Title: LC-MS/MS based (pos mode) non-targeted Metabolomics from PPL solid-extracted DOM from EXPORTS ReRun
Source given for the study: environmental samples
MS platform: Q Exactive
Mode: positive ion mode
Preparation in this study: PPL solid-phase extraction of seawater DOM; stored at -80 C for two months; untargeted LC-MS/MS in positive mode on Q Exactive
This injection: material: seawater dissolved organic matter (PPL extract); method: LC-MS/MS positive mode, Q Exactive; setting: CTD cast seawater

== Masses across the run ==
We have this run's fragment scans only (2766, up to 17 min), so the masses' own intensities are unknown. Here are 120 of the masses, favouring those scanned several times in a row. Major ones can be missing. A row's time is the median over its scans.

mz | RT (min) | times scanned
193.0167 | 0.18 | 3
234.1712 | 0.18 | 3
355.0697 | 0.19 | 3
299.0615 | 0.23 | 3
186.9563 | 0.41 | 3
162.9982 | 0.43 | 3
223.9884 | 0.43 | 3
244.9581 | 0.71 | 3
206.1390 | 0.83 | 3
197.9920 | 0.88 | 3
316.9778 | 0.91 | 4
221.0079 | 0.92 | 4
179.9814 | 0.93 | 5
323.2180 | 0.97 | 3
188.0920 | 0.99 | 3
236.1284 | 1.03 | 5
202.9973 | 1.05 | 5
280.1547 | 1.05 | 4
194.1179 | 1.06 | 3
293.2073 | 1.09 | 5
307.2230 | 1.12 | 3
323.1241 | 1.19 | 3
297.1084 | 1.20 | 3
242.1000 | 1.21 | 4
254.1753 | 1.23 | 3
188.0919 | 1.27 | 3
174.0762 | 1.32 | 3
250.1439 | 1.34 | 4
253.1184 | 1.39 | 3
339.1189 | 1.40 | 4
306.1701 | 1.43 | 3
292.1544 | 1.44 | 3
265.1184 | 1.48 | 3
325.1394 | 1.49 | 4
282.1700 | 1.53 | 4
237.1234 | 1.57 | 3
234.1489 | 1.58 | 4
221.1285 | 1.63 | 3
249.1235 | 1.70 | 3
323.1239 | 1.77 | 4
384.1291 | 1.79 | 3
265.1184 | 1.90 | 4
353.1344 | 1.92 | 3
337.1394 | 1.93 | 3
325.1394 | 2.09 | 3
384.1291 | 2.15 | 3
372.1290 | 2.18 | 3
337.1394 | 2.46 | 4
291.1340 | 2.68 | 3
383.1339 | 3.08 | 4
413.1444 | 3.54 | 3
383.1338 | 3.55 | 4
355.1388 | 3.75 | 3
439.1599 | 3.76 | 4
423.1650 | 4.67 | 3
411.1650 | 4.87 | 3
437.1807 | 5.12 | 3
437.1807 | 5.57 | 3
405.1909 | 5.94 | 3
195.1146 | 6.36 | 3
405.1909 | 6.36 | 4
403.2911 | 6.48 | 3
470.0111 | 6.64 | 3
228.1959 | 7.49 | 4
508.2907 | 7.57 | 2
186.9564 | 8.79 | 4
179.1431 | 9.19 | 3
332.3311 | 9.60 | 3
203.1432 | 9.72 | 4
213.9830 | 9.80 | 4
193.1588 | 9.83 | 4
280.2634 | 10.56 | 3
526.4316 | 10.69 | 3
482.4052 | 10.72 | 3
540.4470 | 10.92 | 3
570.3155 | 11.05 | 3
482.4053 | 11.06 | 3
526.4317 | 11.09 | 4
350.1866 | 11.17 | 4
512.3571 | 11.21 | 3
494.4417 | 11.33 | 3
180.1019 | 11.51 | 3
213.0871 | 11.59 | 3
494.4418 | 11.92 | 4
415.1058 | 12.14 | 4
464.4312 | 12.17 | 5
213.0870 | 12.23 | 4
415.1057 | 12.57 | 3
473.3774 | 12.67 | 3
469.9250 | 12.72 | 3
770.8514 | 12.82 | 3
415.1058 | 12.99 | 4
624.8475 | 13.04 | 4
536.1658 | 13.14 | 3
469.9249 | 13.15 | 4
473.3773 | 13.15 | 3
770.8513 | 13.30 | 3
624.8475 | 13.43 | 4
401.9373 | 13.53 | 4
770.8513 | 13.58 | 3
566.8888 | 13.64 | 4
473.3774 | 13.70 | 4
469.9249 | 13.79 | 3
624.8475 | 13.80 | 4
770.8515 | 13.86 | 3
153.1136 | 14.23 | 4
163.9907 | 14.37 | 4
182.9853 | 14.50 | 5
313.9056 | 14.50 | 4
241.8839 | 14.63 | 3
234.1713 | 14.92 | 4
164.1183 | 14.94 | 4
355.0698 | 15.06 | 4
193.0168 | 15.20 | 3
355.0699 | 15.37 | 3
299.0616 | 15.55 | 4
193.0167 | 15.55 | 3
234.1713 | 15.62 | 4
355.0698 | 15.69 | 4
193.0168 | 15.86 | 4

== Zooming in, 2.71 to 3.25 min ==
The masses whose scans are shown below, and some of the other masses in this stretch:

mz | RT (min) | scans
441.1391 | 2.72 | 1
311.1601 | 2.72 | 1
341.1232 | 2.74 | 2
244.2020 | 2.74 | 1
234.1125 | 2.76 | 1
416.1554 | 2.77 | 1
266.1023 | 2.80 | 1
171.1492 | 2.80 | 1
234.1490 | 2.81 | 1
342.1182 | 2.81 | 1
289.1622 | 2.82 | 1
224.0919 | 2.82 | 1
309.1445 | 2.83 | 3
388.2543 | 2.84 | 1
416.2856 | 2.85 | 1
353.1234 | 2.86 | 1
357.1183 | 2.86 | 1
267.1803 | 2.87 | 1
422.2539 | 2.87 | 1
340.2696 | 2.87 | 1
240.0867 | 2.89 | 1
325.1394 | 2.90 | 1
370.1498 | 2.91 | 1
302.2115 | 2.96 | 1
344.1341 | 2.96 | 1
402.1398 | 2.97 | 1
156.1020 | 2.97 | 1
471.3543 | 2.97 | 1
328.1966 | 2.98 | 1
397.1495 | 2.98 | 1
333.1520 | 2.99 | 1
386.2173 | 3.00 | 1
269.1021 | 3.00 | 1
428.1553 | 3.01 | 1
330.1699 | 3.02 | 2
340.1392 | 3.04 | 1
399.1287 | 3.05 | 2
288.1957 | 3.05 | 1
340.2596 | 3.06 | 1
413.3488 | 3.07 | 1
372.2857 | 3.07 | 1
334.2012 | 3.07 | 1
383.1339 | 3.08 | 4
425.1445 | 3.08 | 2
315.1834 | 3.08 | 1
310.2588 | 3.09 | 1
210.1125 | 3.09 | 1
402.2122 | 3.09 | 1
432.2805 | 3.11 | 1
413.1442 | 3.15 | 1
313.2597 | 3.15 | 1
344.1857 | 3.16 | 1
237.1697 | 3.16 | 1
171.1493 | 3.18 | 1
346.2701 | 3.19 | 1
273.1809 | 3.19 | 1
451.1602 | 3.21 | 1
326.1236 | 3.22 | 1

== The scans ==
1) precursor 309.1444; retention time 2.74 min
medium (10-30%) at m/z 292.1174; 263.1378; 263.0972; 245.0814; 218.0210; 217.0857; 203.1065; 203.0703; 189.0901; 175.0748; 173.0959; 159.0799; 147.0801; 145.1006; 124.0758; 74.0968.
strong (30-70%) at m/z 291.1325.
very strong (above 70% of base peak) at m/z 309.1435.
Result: Low-mass fragments fit 124.0758 C7H10NO+, 74.0968 C4H12N+. No formula scored well. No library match.

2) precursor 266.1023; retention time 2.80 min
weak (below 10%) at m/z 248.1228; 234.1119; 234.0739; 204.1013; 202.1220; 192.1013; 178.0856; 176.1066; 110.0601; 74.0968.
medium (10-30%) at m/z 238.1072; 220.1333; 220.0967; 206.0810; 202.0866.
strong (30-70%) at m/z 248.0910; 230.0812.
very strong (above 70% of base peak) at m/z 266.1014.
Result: Neutral losses: CO to 238.1072, 2 H2O to 230.0812, CH2O2 to 220.0967, CH2O2 + H2O to 202.0866. Low-mass fragments fit 110.0601 C6H8NO+, 74.0968 C4H12N+. No formula scored well. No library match.

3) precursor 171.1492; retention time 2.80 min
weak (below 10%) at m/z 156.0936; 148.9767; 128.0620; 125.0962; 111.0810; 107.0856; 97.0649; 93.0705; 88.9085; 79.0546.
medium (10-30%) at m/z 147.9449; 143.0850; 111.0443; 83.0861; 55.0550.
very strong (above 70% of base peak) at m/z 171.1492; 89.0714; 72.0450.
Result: [M+H]+ of C9H18N2O; a weak lead is 3-Cyclohexyl-1,1-dimethylurea, CN(C)C(=O)NC1CCCCC1 or something close to it. (p = 0.54).
Fragment ions:
  171.1492 C9H19N2O+ (precursor)
  125.0962 C8H13O+ (loss of CH6N2)
  111.0810 C7H11O+ (loss of C2H8N2)
  107.0856 C8H11+
  97.0649 C6H9O+ (loss of C3H10N2)
  93.0705 C7H9+
  89.0714 C3H9N2O+ (loss of C6H10)
  83.0861 C6H11+ (loss of C3H8N2O)
  79.0546 C6H7+
  72.0450 C3H6NO+ (loss of C6H13N)
  55.0550 C4H7+ (loss of C5H12N2O)
Possible structures for C9H18N2O [M+H]+ (probability):
  3-Cyclohexyl-1,1-dimethylurea, CN(C)C(=O)NC1CCCCC1 (50%)
  not listed (50%)

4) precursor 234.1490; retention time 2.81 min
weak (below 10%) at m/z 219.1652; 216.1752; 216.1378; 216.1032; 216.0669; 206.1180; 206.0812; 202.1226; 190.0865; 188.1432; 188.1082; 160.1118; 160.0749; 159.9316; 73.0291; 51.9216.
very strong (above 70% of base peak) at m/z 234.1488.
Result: The ion is C14H20NO2+. A better scan would help confirm this. (p = 0.98).
Fragment ions:
  234.1488 C14H20NO2+ (precursor)
  206.1180 C12H16NO2+ (loss of C2H4)
  202.1226 C13H16NO+ (loss of CH4O)
  190.0865 C11H12NO2+ (loss of C3H8)
  188.1432 C13H18N+ (loss of CH2O2)
  188.1082 C12H14NO+ (loss of C2H6O)
  160.1118 C11H14N+ (loss of C3H6O2)
  73.0291 C3H5O2+ (loss of C11H15N)

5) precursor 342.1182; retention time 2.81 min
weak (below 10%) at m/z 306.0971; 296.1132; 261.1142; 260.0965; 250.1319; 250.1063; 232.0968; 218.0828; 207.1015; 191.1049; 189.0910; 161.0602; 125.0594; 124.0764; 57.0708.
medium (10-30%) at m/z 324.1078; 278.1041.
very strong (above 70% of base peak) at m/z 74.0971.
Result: Best ion formula, uncertain: C15H20NO8+. (p = 0.62).
Fragment ions:
  324.1078 C15H18NO7+ (loss of H2O)
  306.0971 C15H16NO6+ (loss of 2 H2O)
  296.1132 C14H18NO6+ (loss of CH2O2)
  232.0968 C13H14NO3+ (loss of C2H6O5)
  218.0828 C12H12NO3+ (loss of C3H8O5)
  207.1015 C12H15O3+ (loss of C3H5NO5)
  189.0910 C12H13O2+ (loss of C3H7NO6)
  161.0602 C10H9O2+ (loss of C5H11NO6)
  125.0594 C7H9O2+
  124.0764 C7H10NO+
  74.0971 C4H12N+
  57.0708 C4H9+

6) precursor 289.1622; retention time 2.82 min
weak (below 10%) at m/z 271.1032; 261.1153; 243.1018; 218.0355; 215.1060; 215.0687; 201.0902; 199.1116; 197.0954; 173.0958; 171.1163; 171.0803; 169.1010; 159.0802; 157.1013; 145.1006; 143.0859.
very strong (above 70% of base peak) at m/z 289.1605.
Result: Low-mass fragments fit 157.1013 C12H13+, 143.0859 C11H11+. No formula scored well. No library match.

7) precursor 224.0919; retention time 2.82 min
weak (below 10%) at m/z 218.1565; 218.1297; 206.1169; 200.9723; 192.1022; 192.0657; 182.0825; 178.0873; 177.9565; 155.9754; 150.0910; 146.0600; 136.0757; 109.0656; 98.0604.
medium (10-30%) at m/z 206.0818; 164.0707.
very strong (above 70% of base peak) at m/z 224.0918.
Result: Ion C11H14NO4+, likely [M+H]+ of C11H13NO4; structure open. (p = 0.82).
Fragment ions:
  224.0918 C11H14NO4+ (precursor)
  206.0818 C11H12NO3+ (loss of H2O)
  192.0657 C10H10NO3+ (loss of CH4O)
  182.0825 C9H12NO3+ (loss of C2H2O)
  178.0873 C10H12NO2+ (loss of CH2O2)
  164.0707 C9H10NO2+ (loss of C2H4O2)
  150.0910 C9H12NO+ (loss of C2H2O3)
  146.0600 C9H8NO+ (loss of C2H6O3)
  136.0757 C8H10NO+ (loss of C3H4O3)
  109.0656 C7H9O+ (loss of C4H5NO3)
  98.0604 C5H8NO+ (loss of C6H6O3)

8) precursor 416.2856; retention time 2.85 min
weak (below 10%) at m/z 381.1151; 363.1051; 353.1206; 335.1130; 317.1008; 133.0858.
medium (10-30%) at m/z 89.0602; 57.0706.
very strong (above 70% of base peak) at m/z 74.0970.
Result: Best ion formula, uncertain: C18H42NO9+. (p = 0.82). Class: Organooxygen compounds. A better scan would help confirm this.
Fragment ions:
  133.0858 C6H13O3+
  89.0602 C4H9O2+
  57.0706 C4H9+

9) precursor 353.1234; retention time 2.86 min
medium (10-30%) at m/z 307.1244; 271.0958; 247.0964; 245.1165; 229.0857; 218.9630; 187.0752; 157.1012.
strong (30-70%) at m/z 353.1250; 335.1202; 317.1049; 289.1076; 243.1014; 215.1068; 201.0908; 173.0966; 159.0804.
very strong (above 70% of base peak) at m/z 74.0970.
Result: Ion C17H21O8+, likely [M+H]+ of C17H20O8; structure open. (p = 0.85).
Fragment ions:
  353.1250 C17H21O8+ (precursor)
  289.1076 C16H17O5+ (loss of CH2O2 + H2O)
  247.0964 C14H15O4+ (loss of C3H6O4)
  243.1014 C15H15O3+ (loss of C2H6O5)
  229.0857 C14H13O3+ (loss of C3H8O5)
  215.1068 C14H15O2+ (loss of C3H6O6)
  201.0908 C13H13O2+ (loss of C4H8O6)
  187.0752 C12H11O2+ (loss of C5H10O6)
  173.0966 C12H13O+ (loss of C5H8O7)
  159.0804 C11H11O+ (loss of C6H10O7)
  157.1012 C12H13+ (loss of C5H8O8)

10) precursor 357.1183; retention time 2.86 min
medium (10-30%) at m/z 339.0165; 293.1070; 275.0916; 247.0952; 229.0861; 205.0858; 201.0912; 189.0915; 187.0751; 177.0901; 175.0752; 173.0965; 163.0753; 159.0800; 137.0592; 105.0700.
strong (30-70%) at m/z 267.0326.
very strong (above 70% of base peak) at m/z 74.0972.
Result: Best ion formula, uncertain: C16H21O9+. (p = 0.65).
Fragment ions:
  275.0916 C15H15O5+
  229.0861 C14H13O3+
  205.0858 C12H13O3+ (loss of C4H8O6)
  201.0912 C13H13O2+ (loss of C3H8O7)
  189.0915 C12H13O2+ (loss of C4H8O7)
  187.0751 C12H11O2+ (loss of C4H10O7)
  175.0752 C11H11O2+ (loss of C5H10O7)
  173.0965 C12H13O+ (loss of C4H8O8)
  163.0753 C10H11O2+ (loss of C6H10O7)
  159.0800 C11H11O+ (loss of C5H10O8)
  137.0592 C8H9O2+
  105.0700 C8H9+
Possible structures for C16H20O9 [M+H]+ (probability):
  Veranisatin B, COC(=O)C1(O)C2CC3(C(C)CCC3(O)C13COC3=O)C(O)C(=O)O2 (37%)
  not listed (63%)

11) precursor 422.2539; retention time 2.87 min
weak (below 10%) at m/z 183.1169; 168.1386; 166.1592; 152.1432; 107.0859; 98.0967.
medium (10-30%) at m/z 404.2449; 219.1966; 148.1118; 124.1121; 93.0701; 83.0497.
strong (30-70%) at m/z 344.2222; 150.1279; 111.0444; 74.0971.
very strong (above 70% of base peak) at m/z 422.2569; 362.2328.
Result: The ion is C23H36NO6+. (p = 1.00).
Fragment ions:
  422.2569 C23H36NO6+ (precursor)
  404.2449 C23H34NO5+ (loss of H2O)
  362.2328 C21H32NO4+ (loss of C2H4O2)
  344.2222 C21H30NO3+ (loss of C2H6O3)
  219.1966 C12H27O3+
  183.1169 C14H15+
  168.1386 C10H18NO+
  166.1592 C11H20N+
  152.1432 C10H18N+
  150.1279 C10H16N+
  148.1118 C10H14N+
  124.1121 C8H14N+
  111.0444 C6H7O2+
  107.0859 C8H11+
  98.0967 C6H12N+
  93.0701 C7H9+
  83.0497 C5H7O+
  74.0971 C4H12N+

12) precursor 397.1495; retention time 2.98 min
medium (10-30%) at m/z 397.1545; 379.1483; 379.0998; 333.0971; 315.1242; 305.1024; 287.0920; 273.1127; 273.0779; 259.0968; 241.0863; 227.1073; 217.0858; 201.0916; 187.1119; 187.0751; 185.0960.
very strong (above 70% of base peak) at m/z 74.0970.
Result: Ion C19H25O9+, likely [M+H]+ of C19H24O9; structure open. (p = 0.92).
Fragment ions:
  397.1545 C19H25O9+ (precursor)
  333.0971 C17H17O7+
  315.1242 C18H19O5+
  305.1024 C16H17O6+ (loss of C3H8O3)
  287.0920 C16H15O5+
  273.1127 C16H17O4+ (loss of C3H8O5)
  259.0968 C15H15O4+ (loss of C4H10O5)
  227.1073 C15H15O2+ (loss of C4H10O7)
  217.0858 C13H13O3+ (loss of C6H12O6)
  201.0916 C13H13O2+ (loss of C6H12O7)
  187.1119 C13H15O+
  187.0751 C12H11O2+
  185.0960 C13H13O+

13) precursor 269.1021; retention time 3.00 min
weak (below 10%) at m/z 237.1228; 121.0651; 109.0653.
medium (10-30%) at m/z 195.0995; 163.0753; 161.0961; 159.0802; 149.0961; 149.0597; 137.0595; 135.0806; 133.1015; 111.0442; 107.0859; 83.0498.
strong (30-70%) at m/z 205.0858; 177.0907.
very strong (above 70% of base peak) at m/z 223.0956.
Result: Ion C13H17O6+, likely [M+H]+ of C13H16O6; structure open. (p = 0.85).
Fragment ions:
  205.0858 C12H13O3+ (loss of CH2O2 + H2O)
  177.0907 C11H13O2+ (loss of C2H4O4)
  163.0753 C10H11O2+ (loss of C3H6O4)
  161.0961 C11H13O+ (loss of C2H4O5)
  159.0802 C11H11O+ (loss of C2H6O5)
  149.0961 C10H13O+ (loss of C3H4O5)
  149.0597 C9H9O2+ (loss of C4H8O4)
  137.0595 C8H9O2+ (loss of C5H8O4)
  135.0806 C9H11O+ (loss of C4H6O5)
  133.1015 C10H13+ (loss of C3H4O6)
  121.0651 C8H9O+ (loss of C5H8O5)
  111.0442 C6H7O2+ (loss of C7H10O4)
  109.0653 C7H9O+ (loss of C6H8O5)
  107.0859 C8H11+ (loss of C5H6O6)
  83.0498 C5H7O+ (loss of C8H10O5)

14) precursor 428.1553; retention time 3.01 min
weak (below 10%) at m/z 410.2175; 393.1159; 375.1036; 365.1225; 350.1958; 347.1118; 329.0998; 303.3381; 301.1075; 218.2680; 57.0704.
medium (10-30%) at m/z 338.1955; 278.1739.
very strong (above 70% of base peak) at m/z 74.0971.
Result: Best ion formula, uncertain: C19H26NO10+. Another ion of the same compound would help confirm this. (p = 0.82).
Fragment ions:
  57.0704 C4H9+

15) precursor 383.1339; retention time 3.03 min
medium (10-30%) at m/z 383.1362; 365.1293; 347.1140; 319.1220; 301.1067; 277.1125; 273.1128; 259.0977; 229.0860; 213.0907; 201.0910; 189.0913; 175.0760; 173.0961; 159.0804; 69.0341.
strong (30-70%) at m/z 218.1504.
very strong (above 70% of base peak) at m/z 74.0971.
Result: Ion C18H23O9+, likely [M+H]+ of C18H22O9; structure open.

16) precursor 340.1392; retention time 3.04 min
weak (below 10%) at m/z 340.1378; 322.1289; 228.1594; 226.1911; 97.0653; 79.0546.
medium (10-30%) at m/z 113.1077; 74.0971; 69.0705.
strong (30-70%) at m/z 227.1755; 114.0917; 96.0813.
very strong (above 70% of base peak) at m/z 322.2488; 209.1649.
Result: The ion is C16H22NO7+. A better scan would help confirm this. Much of the strong signal is not assigned to this ion.

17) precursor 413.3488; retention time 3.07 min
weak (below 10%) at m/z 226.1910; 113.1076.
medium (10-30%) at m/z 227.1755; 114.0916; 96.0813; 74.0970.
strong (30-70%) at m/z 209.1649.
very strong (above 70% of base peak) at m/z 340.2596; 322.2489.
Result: Low-mass fragments fit 114.0916 C6H12NO+, 113.1076 C6H13N2+, 96.0813 C6H10N+, 74.0970 C4H12N+. Ranked ion formulas (unconfirmed): C22H45N4O3+, score 0.32. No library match.

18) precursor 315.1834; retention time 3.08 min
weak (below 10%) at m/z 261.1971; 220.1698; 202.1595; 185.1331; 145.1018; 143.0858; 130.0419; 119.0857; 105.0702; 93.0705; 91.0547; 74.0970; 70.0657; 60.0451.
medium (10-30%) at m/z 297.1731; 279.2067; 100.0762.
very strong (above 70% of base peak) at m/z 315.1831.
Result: Neutral losses: H2O to 297.1731, HCl to 279.2067. Low-mass fragments fit 145.1018 C11H13+, 143.0858 C11H11+, 119.0857 C9H11+, 105.0702 C8H9+, 100.0762 C5H10NO+, 93.0705 C7H9+, 91.0547 C7H7+, 74.0970 C4H12N+, 70.0657 C4H8N+. Ranked ion formulas (unconfirmed): C16H28ClN2O2+, score 0.17. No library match.

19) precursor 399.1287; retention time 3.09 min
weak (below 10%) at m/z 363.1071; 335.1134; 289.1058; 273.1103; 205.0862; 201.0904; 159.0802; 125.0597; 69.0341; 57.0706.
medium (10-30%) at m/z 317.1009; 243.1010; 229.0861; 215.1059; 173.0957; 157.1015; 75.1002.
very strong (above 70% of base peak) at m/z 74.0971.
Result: Best ion formula, uncertain: C18H23O10+. A better scan would help confirm this. Much of the strong signal is not assigned to this ion.

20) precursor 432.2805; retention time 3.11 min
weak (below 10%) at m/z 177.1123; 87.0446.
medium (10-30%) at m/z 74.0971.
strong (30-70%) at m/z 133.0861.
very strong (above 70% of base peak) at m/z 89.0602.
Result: [M+NH4]+ of C18H38O10, probably Nonaethylene glycol, OCCOCCOCCOCCOCCOCCOCCOCCOCCO. (p = 0.86).
Fragment ions:
  177.1123 C8H17O4+
  133.0861 C6H13O3+
  89.0602 C4H9O2+
  87.0446 C4H7O2+
Possible structures for C18H38O10 [M+NH4]+ (probability):
  Nonaethylene glycol, OCCOCCOCCOCCOCCOCCOCCOCCOCCO (86%)
  not listed (14%)

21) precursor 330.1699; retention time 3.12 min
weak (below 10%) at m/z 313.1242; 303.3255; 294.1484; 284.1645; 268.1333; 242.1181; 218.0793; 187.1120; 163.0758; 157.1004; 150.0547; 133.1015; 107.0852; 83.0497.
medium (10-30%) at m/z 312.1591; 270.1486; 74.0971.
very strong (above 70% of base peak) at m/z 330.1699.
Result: The ion is C19H24NO4+.

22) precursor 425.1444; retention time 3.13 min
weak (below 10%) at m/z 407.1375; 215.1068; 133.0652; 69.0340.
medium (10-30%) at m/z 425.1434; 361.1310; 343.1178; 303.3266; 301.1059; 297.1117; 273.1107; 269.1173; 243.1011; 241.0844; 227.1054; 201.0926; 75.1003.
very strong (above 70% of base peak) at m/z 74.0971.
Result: Best ion formula, uncertain: C20H25O10+.

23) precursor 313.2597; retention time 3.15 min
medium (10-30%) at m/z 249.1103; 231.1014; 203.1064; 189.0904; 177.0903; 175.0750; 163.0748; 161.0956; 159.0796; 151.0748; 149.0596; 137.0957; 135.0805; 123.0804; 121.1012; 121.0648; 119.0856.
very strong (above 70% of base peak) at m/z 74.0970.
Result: Low-mass fragments fit 121.1012 C9H13+, 119.0856 C9H11+, 74.0970 C4H12N+. Ranked ion formulas (unconfirmed): C16H33N4O2+, score 0.18. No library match.

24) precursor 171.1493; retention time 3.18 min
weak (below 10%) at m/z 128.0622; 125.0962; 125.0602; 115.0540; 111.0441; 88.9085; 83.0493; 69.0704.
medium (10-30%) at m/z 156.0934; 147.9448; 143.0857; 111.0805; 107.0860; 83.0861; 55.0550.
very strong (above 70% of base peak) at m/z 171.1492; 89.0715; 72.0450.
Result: Ion C9H19N2O+, likely [M+H]+ of C9H18N2O; structure open. (p = 0.87).
Fragment ions:
  171.1492 C9H19N2O+ (precursor)
  125.0962 C8H13O+ (loss of CH6N2)
  111.0805 C7H11O+ (loss of C2H8N2)
  107.0860 C8H11+
  89.0715 C3H9N2O+ (loss of C6H10)
  83.0861 C6H11+ (loss of C3H8N2O)
  83.0493 C5H7O+ (loss of C4H12N2)
  72.0450 C3H6NO+ (loss of C6H13N)
  55.0550 C4H7+ (loss of C5H12N2O)
Possible structures for C9H18N2O [M+H]+ (probability):
  3-Cyclohexyl-1,1-dimethylurea, CN(C)C(=O)NC1CCCCC1 (47%)
  not listed (53%)

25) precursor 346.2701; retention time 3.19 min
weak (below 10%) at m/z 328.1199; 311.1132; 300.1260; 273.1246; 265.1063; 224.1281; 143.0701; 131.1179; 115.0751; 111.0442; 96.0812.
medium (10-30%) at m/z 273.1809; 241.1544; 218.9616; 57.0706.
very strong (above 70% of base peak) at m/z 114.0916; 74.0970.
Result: Low-mass fragments fit 114.0916 C6H12NO+, 111.0442 C6H7O2+, 74.0970 C4H12N+. Ranked ion formulas (unconfirmed): C17H36N3O4+, score 0.44. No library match.

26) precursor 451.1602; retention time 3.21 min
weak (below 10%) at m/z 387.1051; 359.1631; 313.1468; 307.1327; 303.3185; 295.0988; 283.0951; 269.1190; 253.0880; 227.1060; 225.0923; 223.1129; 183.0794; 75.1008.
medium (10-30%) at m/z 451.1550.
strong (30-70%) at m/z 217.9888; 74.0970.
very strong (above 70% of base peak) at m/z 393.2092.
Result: Low-mass fragments fit 74.0970 C4H12N+. No formula scored well. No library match.

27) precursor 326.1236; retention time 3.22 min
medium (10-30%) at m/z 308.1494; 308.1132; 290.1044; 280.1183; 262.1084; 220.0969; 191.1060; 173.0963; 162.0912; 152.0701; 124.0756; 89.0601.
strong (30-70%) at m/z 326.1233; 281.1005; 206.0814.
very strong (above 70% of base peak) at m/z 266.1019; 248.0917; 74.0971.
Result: Ion C15H20NO7+, likely [M+H]+ of C15H19NO7; structure open. (p = 0.85).
Fragment ions:
  326.1233 C15H20NO7+ (precursor)
  308.1132 C15H18NO6+ (loss of H2O)
  280.1183 C14H18NO5+ (loss of CH2O2)
  262.1084 C14H16NO4+ (loss of CH2O2 + H2O)
  248.0917 C13H14NO4+ (loss of C2H6O3)
  220.0969 C12H14NO3+ (loss of C3H6O4)
  206.0814 C11H12NO3+ (loss of C4H8O4)
  173.0963 C12H13O+ (loss of C3H7NO6)
  162.0912 C10H12NO+ (loss of C5H8O6)
  152.0701 C8H10NO2+ (loss of C7H10O5)
  124.0756 C7H10NO+
  89.0601 C4H9O2+
  74.0971 C4H12N+

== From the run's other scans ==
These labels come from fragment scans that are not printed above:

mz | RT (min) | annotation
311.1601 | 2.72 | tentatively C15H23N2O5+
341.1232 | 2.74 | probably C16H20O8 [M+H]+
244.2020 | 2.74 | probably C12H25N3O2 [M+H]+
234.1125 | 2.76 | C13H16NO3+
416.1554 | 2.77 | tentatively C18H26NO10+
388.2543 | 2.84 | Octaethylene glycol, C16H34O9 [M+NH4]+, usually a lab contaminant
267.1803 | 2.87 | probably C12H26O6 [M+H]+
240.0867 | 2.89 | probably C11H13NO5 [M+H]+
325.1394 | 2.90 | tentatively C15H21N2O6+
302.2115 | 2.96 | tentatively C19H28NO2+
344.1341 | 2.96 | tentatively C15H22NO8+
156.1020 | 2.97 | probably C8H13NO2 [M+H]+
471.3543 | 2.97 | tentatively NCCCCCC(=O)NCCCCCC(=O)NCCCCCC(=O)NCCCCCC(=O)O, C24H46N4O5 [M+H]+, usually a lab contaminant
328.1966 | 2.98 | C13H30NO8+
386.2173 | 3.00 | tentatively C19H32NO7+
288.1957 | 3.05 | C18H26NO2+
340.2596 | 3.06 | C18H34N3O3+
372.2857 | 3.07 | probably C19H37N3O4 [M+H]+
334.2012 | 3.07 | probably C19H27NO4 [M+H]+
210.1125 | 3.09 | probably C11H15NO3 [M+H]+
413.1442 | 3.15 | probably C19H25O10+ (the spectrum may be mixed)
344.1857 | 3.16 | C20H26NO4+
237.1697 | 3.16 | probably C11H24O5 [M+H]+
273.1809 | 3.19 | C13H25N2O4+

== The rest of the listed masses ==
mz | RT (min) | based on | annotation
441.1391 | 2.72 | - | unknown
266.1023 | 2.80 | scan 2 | unknown
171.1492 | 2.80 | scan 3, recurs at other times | tentatively 3-Cyclohexyl-1,1-dimethylurea or an isomer, C9H18N2O [M+H]+ (perhaps background, or a peak's tail)
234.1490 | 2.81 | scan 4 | probably C14H20NO2+
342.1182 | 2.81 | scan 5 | tentatively C15H20NO8+
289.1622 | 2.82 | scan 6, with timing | probably [M+Na]+ of the molecule that gives 267.1803 (C12H26O6)
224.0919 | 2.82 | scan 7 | probably C11H13NO4 [M+H]+
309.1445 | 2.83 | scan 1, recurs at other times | unknown (perhaps background, or a peak's tail)
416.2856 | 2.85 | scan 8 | tentatively C18H42NO9+
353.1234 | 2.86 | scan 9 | probably C17H20O8 [M+H]+
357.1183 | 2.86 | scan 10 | tentatively C16H21O9+
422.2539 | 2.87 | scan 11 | C23H36NO6+
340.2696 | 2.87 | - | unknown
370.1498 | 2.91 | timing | probably [M+NH4]+ of the molecule that gives 353.1234 (C17H20O8)
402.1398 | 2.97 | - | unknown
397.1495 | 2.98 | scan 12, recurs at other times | probably C19H24O9 [M+H]+ (perhaps background, or a peak's tail)
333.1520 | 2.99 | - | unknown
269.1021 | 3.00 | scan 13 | probably C13H16O6 [M+H]+
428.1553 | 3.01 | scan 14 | tentatively C19H26NO10+
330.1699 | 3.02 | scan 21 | probably C19H24NO4+
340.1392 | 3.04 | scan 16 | probably C16H22NO7+ (the spectrum may be mixed)
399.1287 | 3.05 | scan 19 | tentatively C18H23O10+ (the spectrum may be mixed)
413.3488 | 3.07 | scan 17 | unknown
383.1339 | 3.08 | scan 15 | probably C18H22O9 [M+H]+
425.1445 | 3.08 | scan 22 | tentatively C20H25O10+
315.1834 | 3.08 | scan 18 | unknown
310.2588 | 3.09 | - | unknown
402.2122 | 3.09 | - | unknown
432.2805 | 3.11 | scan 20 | likely Nonaethylene glycol, C18H38O10 [M+NH4]+, usually a lab contaminant
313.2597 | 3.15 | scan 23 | unknown
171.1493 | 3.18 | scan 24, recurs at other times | probably C9H18N2O [M+H]+ (perhaps background, or a peak's tail)
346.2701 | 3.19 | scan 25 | unknown
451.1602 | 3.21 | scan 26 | unknown
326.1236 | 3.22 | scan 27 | probably C15H19NO7 [M+H]+

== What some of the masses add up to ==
- At 2.86 min, 2 masses probably come from one molecule, C17H20O8: 353.1234 [M+H]+ and 370.1498 [M+NH4]+.
- At 2.87 min, 2 masses probably come from one molecule, C12H26O6: 267.1803 [M+H]+ and 289.1622 [M+Na]+.